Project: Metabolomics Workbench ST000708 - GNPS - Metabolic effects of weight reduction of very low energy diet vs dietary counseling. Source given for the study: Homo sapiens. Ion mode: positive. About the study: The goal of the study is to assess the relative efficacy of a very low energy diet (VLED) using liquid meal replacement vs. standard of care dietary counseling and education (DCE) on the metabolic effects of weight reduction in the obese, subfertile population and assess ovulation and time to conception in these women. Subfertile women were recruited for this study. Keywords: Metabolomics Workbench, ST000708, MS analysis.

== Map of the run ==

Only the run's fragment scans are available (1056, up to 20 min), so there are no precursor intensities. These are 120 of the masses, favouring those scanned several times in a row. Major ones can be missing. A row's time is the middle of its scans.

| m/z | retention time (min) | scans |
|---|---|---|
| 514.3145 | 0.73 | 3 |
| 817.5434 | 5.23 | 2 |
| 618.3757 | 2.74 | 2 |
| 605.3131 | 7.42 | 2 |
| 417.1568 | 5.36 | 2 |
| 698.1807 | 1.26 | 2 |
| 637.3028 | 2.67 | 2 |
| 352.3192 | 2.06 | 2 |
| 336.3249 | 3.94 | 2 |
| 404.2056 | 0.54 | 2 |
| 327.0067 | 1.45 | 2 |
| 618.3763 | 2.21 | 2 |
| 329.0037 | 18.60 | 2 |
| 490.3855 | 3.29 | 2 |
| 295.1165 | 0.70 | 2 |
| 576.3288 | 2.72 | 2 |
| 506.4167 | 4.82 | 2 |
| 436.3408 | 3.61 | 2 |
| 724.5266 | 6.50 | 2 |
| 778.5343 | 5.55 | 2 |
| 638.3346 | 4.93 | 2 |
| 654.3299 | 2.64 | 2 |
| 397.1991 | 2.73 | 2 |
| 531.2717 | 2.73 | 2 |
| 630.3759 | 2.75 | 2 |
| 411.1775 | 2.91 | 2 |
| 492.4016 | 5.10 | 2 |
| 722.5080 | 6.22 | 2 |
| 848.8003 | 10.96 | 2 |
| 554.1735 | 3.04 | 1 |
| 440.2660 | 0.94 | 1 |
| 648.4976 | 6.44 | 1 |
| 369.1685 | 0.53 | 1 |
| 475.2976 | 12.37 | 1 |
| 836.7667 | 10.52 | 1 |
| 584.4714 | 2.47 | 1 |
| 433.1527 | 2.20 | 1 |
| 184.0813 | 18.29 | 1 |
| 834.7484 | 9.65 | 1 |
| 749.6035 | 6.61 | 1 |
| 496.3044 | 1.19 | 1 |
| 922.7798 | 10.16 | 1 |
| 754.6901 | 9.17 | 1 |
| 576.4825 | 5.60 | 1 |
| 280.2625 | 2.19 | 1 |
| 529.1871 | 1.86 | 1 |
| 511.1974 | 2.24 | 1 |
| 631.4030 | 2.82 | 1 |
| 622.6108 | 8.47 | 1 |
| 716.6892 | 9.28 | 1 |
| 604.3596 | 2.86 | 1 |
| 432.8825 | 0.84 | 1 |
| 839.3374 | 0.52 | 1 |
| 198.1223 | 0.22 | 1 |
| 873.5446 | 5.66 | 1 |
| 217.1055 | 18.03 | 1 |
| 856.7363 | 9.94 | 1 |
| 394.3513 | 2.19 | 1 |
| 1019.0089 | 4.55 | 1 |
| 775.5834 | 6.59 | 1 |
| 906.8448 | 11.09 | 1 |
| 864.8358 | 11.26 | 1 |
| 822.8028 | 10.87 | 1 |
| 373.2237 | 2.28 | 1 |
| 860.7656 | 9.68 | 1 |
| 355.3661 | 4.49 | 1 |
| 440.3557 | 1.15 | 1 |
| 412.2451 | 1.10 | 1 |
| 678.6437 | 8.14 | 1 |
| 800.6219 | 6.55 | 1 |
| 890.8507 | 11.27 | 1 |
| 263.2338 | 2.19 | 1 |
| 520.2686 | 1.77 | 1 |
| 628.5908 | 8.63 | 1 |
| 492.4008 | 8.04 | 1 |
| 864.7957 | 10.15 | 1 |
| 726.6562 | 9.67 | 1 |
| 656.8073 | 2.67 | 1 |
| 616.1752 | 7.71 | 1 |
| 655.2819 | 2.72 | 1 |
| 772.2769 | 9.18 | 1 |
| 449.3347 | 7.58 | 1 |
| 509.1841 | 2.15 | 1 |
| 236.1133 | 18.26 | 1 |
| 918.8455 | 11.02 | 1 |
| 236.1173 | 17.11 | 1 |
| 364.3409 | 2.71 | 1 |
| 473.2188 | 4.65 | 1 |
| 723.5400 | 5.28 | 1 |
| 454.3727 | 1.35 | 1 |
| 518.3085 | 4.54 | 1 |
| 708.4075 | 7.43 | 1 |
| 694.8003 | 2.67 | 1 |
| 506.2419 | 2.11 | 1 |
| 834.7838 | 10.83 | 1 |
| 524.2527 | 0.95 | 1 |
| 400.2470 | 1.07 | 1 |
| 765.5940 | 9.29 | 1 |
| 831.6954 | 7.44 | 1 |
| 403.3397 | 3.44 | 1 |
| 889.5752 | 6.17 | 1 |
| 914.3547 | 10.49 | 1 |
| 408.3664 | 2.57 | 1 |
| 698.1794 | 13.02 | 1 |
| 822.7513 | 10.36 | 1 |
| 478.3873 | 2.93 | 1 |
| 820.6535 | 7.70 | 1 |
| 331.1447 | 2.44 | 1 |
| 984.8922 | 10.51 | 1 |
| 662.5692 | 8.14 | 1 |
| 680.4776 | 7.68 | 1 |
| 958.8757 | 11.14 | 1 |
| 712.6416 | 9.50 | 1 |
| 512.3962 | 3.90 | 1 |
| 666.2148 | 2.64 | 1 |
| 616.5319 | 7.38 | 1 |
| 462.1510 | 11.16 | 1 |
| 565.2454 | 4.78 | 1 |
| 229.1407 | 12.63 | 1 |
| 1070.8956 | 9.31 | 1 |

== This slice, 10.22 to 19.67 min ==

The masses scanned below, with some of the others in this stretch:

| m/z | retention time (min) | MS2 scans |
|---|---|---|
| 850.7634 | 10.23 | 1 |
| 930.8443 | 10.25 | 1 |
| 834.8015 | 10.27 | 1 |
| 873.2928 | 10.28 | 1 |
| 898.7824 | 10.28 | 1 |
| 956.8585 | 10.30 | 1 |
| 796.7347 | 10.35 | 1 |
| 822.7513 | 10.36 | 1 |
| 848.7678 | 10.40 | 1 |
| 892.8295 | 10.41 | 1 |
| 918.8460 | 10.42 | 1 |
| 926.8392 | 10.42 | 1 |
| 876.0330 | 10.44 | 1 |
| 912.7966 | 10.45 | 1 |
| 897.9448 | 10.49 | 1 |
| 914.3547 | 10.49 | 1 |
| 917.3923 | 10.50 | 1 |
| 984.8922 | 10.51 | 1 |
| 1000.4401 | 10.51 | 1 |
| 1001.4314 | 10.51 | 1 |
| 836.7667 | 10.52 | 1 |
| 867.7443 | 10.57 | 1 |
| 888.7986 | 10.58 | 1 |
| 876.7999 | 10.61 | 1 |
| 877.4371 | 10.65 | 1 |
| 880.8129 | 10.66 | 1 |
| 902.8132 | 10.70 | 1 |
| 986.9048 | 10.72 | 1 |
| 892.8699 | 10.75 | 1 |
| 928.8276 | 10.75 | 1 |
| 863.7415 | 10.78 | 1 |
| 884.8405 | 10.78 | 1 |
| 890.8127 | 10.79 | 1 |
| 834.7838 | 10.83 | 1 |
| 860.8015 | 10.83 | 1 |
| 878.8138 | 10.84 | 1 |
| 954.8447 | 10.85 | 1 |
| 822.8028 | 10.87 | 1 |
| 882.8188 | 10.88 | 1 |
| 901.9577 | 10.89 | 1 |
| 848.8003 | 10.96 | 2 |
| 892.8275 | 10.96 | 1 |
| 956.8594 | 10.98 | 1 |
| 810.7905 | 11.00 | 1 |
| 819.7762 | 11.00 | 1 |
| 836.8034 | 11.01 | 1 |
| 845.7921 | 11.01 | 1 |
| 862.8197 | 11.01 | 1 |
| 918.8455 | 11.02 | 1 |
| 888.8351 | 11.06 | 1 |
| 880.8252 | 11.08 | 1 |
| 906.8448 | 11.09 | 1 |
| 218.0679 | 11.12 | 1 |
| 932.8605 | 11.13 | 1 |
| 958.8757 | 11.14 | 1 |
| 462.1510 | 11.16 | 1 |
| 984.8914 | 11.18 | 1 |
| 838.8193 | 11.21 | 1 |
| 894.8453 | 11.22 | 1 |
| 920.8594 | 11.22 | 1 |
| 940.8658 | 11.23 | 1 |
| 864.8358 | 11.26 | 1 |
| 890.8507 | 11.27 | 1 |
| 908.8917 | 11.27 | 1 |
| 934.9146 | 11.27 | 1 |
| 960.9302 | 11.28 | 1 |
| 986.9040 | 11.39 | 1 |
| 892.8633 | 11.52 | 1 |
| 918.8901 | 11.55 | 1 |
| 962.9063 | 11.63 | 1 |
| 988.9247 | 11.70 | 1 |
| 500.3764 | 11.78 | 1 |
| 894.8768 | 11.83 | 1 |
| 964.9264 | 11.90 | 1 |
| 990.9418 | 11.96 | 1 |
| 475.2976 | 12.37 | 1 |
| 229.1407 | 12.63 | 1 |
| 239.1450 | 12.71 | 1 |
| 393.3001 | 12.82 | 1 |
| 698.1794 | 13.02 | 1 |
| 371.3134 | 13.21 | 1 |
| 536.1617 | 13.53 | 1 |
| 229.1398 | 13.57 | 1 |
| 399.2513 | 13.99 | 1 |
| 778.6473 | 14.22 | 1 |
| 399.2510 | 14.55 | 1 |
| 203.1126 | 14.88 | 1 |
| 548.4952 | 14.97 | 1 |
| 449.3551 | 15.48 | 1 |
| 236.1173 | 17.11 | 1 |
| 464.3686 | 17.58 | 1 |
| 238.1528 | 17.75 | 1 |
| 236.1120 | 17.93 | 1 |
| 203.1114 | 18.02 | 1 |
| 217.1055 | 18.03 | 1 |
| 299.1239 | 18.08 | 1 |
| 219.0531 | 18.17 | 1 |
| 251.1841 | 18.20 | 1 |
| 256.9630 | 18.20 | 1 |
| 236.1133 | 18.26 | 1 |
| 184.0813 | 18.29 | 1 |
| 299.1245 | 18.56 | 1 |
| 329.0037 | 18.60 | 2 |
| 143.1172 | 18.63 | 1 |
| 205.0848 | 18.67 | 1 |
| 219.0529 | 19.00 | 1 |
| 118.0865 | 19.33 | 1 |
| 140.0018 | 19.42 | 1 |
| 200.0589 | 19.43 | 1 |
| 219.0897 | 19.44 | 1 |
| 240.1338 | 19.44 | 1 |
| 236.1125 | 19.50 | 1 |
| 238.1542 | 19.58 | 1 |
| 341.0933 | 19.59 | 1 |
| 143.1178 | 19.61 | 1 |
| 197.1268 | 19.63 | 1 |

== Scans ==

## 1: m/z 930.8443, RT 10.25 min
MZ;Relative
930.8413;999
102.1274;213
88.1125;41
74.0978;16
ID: The ion is C59H112NO6+. (p = 0.98) Likely class: Glycerolipids. This scan alone may not settle the call.

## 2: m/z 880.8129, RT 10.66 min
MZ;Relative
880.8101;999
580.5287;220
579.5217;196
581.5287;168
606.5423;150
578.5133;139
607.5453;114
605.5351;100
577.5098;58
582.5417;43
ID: Ion formula probably C55H108NO6+. What was isolated is the M+2 isotope of that ion. (p = 0.59)

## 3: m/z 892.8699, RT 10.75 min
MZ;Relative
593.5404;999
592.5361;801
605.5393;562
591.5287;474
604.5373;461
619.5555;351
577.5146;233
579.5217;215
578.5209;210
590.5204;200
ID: Ion formula probably C57H114NO5+.

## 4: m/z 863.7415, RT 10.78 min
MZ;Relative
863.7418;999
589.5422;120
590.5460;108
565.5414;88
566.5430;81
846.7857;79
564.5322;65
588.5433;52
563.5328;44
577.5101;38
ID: Ion formula probably C55H100NaO5+. This ion alone may not settle the call.

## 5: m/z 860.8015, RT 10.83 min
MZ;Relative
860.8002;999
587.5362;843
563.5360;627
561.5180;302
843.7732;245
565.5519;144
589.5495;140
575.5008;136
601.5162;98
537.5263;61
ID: C55H106NO5+; most likely C55H102O5 as [M+NH4]+. No structure assigned. (p = 0.99) Likely class: Glycerolipids.

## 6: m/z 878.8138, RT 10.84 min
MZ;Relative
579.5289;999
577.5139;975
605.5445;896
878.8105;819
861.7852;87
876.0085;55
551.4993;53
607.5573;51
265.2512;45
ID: triacylglycerol; TG 52:1; C55H104O6; [M+NH4]+.

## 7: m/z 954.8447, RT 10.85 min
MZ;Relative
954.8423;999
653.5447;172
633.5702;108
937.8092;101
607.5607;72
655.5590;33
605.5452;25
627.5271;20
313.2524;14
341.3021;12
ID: The ion is C61H112NO6+. This scan alone may not settle the call.

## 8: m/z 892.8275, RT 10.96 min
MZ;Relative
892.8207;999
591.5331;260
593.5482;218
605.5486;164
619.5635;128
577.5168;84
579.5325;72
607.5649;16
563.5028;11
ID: Lipid: TG 53:1 (C56H106O6, [M+NH4]+). Only the total of carbons and double bonds is known.

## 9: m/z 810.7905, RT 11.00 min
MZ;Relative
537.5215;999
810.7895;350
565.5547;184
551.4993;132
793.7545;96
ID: Ion formula probably C51H104NO5+.

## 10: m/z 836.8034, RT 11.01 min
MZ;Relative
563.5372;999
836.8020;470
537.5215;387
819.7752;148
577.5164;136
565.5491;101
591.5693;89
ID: Ion formula probably C53H106NO5+.

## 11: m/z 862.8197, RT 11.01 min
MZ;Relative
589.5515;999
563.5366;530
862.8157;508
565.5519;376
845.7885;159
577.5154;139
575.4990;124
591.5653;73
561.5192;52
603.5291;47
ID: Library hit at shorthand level: TG O-52:2 | C55H104O5 | [M+NH4]+. Sum composition; the individual chains are not resolved. Class: ether triacylglycerol.

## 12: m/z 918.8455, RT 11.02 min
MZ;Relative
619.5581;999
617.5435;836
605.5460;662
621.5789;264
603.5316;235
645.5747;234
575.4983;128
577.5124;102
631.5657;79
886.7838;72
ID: [M+NH4]+ of TG 55:2, C58H108O6 (rule-based lipid annotation).

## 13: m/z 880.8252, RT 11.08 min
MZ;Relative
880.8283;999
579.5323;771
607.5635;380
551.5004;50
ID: [M+NH4]+ of TG 52:0, C55H106O6 (rule-based lipid annotation). Only the total of carbons and double bonds is known.

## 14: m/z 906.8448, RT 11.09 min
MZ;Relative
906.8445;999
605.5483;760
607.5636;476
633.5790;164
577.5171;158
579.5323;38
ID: Lipid: TG 54:1 (C57H108O6, [M+NH4]+). Only the total of carbons and double bonds is known.

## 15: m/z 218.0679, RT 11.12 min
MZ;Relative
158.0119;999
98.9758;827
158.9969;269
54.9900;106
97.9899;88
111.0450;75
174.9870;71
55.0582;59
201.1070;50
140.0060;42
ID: Probably not a sample metabolite as such: calcium adduct ion, CaC7H16NO4+. (p = 0.62)

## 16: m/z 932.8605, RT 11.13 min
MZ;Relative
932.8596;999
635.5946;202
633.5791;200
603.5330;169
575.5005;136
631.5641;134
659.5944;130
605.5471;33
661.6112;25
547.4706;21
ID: [M+NH4]+ of TG 56:2, C59H110O6 (rule-based lipid annotation). Only the total of carbons and double bonds is known.

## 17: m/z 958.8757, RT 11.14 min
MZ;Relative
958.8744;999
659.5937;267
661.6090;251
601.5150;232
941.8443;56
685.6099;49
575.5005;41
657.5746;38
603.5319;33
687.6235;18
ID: Level 3: TG 58:3 | C61H112O6 | [M+NH4]+. Sum composition; the individual chains are not resolved.

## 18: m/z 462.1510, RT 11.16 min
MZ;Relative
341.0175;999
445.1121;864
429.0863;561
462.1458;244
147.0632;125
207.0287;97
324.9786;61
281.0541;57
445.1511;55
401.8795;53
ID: Reads as siloxane background ion. (p = 0.95)

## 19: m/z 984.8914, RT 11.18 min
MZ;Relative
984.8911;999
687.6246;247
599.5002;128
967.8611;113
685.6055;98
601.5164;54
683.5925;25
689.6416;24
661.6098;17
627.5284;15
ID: [M+NH4]+ of TG 60:4, C63H114O6 (rule-based lipid annotation). Sum composition; the individual chains are not resolved.

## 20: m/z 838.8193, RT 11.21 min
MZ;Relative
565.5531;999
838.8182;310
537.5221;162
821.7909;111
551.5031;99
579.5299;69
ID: Ion formula probably C53H108NO5+.

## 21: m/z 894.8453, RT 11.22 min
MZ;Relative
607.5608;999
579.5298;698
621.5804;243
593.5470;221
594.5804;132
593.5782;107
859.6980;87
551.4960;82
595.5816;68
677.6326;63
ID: [M+NH4]+ of TG 53:0, C56H108O6 (rule-based lipid annotation).

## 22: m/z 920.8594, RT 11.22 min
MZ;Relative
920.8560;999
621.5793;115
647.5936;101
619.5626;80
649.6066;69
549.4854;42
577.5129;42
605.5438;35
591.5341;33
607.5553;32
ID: triacylglycerol; TG 55:1; C58H110O6; [M+NH4]+. Sum composition; the individual chains are not resolved.

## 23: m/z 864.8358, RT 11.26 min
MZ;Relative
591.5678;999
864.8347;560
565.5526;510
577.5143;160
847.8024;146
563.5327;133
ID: Ion formula probably C55H110NO5+.

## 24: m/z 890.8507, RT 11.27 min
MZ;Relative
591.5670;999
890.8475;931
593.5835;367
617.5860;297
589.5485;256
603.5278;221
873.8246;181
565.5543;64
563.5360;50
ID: Ion formula probably C57H112NO5+.

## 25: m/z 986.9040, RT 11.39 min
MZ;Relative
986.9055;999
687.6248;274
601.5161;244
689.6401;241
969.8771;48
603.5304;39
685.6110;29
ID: Level 3: TG 60:3 | C63H116O6 | [M+NH4]+.

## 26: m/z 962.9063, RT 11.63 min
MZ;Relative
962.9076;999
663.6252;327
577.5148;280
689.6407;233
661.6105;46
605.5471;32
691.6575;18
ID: triacylglycerol; TG 58:1; C61H116O6; [M+NH4]+.

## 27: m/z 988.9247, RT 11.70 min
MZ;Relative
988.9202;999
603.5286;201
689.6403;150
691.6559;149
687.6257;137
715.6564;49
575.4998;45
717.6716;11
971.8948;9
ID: [M+NH4]+ of TG 60:2, C63H118O6 (rule-based lipid annotation).

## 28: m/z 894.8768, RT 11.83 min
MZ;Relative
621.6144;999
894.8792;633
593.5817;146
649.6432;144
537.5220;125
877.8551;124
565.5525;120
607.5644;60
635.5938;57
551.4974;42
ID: No formula scored well. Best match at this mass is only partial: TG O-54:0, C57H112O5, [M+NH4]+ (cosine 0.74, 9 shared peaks).

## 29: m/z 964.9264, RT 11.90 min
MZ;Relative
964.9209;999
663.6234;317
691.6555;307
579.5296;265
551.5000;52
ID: Level 3: TG 58:0 | C61H118O6 | [M+NH4]+. Only the total of carbons and double bonds is known.

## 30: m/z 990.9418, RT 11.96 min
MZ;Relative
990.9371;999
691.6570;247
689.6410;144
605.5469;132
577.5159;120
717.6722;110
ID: Level 3: TG 60:1 | C63H120O6 | [M+NH4]+. Only the total of carbons and double bonds is known.

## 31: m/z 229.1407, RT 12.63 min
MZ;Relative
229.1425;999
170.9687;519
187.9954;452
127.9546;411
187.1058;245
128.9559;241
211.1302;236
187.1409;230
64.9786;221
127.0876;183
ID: Precursor loses H2O to 211.1302. No formula scored well. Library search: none.

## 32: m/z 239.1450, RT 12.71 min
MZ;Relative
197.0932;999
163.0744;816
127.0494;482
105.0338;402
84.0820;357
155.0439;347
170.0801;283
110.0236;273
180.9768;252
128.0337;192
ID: No formula scored well. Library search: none.

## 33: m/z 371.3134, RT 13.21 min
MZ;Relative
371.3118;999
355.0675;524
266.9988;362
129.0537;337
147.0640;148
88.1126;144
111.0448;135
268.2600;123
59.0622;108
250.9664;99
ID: By mass alone: 88.1126 C5H14N+. No formula scored well. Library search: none.

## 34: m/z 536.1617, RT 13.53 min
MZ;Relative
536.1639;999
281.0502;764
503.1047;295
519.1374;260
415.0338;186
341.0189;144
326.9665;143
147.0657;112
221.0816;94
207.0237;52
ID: Reads as siloxane background ion. (p = 0.95)

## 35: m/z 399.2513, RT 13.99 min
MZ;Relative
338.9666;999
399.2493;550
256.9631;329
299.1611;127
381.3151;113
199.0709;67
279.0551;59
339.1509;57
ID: Ion formula probably C18H40O7P+. Some main peaks are unassigned, so the spectrum may be mixed.

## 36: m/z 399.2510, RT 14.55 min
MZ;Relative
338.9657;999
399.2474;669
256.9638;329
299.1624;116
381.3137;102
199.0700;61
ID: Ion formula probably C18H40O7P+. Some main peaks are unassigned, so the spectrum may be mixed.

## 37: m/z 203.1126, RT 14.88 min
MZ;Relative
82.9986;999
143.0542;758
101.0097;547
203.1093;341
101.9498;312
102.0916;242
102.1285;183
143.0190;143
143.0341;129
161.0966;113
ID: By mass alone: 102.0916 C5H12NO+. No formula scored well. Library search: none.

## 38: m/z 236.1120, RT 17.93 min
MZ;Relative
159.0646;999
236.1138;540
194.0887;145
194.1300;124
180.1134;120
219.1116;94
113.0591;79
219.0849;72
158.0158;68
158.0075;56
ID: Ranked ion formulas (unconfirmed): C9H18NO6+, score 0.31. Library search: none.

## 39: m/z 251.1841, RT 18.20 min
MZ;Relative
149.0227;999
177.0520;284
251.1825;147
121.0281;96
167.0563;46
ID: Ion formula probably C12H27O5+. The call may need more than this one scan. Some main peaks are unassigned, so the spectrum may be mixed.

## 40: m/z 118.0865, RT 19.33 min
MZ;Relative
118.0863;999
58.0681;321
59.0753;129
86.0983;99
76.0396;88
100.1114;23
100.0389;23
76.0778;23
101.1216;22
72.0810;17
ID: Precursor loses C3H6 to 76.0396. The ion is C5H12NO2+.

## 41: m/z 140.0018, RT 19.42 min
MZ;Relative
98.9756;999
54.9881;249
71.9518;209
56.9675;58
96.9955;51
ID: Reads as inorganic or metal-containing ion. (p = 0.80)

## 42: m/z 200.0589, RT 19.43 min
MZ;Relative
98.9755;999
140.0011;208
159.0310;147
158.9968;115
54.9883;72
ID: Probably not a sample metabolite as such: calcium adduct ion, CaC7H14NO3+. (p = 0.58)

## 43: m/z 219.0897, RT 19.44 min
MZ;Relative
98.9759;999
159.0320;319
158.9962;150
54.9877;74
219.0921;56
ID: Reads as metal adduct ion. (p = 0.71)

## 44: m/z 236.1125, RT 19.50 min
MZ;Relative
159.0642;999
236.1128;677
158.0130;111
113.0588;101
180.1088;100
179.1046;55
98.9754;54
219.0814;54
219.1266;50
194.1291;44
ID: Likely triacetin, CC(=O)OCC(COC(C)=O)OC(C)=O or a close isomer (C9H14O6, [M+NH4]+). (p = 0.79).
Structure candidates for C9H14O6 [M+NH4]+, most likely first: triacetin, CC(=O)OCC(COC(C)=O)OC(C)=O: 40%; other: 60%

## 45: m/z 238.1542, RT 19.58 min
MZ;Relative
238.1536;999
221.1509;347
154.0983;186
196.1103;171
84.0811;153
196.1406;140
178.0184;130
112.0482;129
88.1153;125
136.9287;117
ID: Ion formula probably C12H20N3O2+.

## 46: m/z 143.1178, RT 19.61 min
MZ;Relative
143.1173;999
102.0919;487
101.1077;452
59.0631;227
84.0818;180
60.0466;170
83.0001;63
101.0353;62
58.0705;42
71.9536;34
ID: Precursor loses C2H2O to 101.1077. Ion formula probably C7H15N2O+. The call may need more than this one scan. (p = 0.82)

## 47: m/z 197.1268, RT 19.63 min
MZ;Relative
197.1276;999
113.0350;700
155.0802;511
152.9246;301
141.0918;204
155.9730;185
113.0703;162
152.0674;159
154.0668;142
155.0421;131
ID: Precursor loses C3H6 to 155.0802. Ion formula probably C10H17N2O2+. The call may need more than this one scan.

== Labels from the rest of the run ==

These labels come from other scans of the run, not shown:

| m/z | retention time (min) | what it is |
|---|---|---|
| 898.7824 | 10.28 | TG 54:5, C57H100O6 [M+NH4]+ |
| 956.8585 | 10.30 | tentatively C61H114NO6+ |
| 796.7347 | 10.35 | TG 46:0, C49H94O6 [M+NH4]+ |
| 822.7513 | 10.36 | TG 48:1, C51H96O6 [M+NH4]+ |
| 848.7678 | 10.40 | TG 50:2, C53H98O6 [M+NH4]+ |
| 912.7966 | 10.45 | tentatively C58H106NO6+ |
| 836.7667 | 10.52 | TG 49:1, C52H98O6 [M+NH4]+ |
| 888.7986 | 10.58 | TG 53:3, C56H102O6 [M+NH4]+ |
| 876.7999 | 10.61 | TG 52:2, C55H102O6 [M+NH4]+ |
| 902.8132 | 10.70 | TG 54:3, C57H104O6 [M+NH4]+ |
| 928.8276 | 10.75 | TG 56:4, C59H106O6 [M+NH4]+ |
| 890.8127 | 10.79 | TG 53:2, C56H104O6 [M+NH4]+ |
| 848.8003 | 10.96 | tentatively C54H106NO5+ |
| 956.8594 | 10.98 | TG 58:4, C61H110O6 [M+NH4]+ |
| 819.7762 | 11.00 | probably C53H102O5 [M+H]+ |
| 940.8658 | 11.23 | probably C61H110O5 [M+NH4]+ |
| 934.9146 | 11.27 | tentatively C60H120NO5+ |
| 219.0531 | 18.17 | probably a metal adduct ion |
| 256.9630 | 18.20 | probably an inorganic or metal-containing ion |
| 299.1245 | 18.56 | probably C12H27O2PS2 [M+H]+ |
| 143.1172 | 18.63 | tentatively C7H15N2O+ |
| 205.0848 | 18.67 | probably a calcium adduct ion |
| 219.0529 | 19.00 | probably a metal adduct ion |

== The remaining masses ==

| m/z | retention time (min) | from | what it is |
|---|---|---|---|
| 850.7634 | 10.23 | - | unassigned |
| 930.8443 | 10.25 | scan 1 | probably C59H112NO6+ |
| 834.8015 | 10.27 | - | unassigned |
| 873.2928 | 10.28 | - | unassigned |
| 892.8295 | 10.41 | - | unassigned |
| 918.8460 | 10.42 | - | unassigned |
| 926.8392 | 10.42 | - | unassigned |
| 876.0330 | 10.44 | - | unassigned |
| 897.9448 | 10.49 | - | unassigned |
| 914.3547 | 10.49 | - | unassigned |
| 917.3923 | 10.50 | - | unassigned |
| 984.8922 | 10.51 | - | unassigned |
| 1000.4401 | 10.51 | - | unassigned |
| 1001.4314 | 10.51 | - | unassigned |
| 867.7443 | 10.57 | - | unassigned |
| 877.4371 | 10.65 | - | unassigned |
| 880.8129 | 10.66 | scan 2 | perhaps an isotope peak of C55H108NO6+ |
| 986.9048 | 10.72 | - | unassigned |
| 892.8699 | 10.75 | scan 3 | tentatively C57H114NO5+ |
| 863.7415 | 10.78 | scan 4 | tentatively C55H100NaO5+ |
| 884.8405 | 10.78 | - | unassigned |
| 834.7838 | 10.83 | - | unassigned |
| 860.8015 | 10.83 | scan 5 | probably C55H102O5 [M+NH4]+ |
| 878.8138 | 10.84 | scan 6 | TG 52:1, C55H104O6 [M+NH4]+ |
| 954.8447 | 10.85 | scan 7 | probably C61H112NO6+ |
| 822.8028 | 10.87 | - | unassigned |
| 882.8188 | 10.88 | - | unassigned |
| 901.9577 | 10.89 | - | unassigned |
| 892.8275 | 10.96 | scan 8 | TG 53:1, C56H106O6 [M+NH4]+ |
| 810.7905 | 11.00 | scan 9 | tentatively C51H104NO5+ |
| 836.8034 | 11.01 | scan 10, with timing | probably [M+NH4]+ of the molecule that gives 819.7762 (C53H102O5) |
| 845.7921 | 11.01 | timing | probably [M+H]+ of the molecule that gives 862.8197 (putatively TG O-52:2) |
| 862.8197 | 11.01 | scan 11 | putatively TG O-52:2, C55H104O5 [M+NH4]+ |
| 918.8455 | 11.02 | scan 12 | TG 55:2, C58H108O6 [M+NH4]+ |
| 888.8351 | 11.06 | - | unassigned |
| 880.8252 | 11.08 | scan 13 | TG 52:0, C55H106O6 [M+NH4]+ |
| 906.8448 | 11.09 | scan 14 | TG 54:1, C57H108O6 [M+NH4]+ |
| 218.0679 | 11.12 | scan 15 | probably a calcium adduct ion |
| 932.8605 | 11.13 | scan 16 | TG 56:2, C59H110O6 [M+NH4]+ |
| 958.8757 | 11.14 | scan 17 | TG 58:3, C61H112O6 [M+NH4]+ |
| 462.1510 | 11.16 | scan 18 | probably a siloxane background ion |
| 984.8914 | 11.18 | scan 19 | TG 60:4, C63H114O6 [M+NH4]+ |
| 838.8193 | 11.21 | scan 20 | tentatively C53H108NO5+ |
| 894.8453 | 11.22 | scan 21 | TG 53:0, C56H108O6 [M+NH4]+ |
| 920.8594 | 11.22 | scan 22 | TG 55:1, C58H110O6 [M+NH4]+ |
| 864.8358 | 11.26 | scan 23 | tentatively C55H110NO5+ |
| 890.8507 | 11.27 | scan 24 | tentatively C57H112NO5+ |
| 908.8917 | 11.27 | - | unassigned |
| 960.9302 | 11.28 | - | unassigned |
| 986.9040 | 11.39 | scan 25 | TG 60:3, C63H116O6 [M+NH4]+ |
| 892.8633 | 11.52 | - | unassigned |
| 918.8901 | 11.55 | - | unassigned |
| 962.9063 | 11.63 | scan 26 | TG 58:1, C61H116O6 [M+NH4]+ |
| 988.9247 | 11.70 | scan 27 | TG 60:2, C63H118O6 [M+NH4]+ |
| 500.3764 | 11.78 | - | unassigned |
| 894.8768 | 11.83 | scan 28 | unassigned |
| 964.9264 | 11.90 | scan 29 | TG 58:0, C61H118O6 [M+NH4]+ |
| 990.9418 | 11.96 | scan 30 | TG 60:1, C63H120O6 [M+NH4]+ |
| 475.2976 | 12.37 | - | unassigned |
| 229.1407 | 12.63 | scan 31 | unassigned |
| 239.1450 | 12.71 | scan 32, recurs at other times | unassigned (perhaps background, or a peak's tail) |
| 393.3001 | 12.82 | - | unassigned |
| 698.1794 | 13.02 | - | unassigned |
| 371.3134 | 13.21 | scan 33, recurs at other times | unassigned (perhaps background, or a peak's tail) |
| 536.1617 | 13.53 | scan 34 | probably a siloxane background ion |
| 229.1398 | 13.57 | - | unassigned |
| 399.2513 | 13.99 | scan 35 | tentatively C18H40O7P+ (the spectrum may be mixed) |
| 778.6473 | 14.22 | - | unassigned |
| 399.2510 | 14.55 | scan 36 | tentatively C18H40O7P+ (the spectrum may be mixed) |
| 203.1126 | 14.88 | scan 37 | unassigned |
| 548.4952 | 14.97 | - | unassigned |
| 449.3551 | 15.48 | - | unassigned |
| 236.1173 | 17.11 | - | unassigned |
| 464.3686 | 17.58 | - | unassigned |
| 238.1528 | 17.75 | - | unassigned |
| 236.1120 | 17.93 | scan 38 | unassigned |
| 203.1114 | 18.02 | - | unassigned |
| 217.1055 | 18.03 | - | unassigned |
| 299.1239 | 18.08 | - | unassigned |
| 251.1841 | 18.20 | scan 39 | tentatively C12H27O5+ (the spectrum may be mixed) |
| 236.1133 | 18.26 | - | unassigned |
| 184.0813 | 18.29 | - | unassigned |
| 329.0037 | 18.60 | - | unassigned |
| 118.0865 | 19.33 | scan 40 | probably C5H12NO2+ |
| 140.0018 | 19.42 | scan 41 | probably an inorganic or metal-containing ion |
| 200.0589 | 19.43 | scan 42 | probably a calcium adduct ion |
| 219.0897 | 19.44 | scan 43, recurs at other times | probably a metal adduct ion (perhaps background, or a peak's tail) |
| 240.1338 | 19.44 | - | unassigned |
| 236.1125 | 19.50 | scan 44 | likely triacetin or an isomer, C9H14O6 [M+NH4]+ |
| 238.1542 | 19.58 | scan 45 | tentatively C12H20N3O2+ |
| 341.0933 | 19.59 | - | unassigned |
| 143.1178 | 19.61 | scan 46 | tentatively C7H15N2O+ |
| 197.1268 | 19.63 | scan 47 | tentatively C10H17N2O2+ |

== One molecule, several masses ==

- At 11.00 min, 2 masses probably come from one molecule, C53H102O5: 819.7762 [M+H]+ and 836.8034 [M+NH4]+.
- At 11.01 min, 2 masses probably come from one molecule, putatively TG O-52:2 (C55H104O5): 862.8197 [M+NH4]+ and 845.7921 [M+H]+.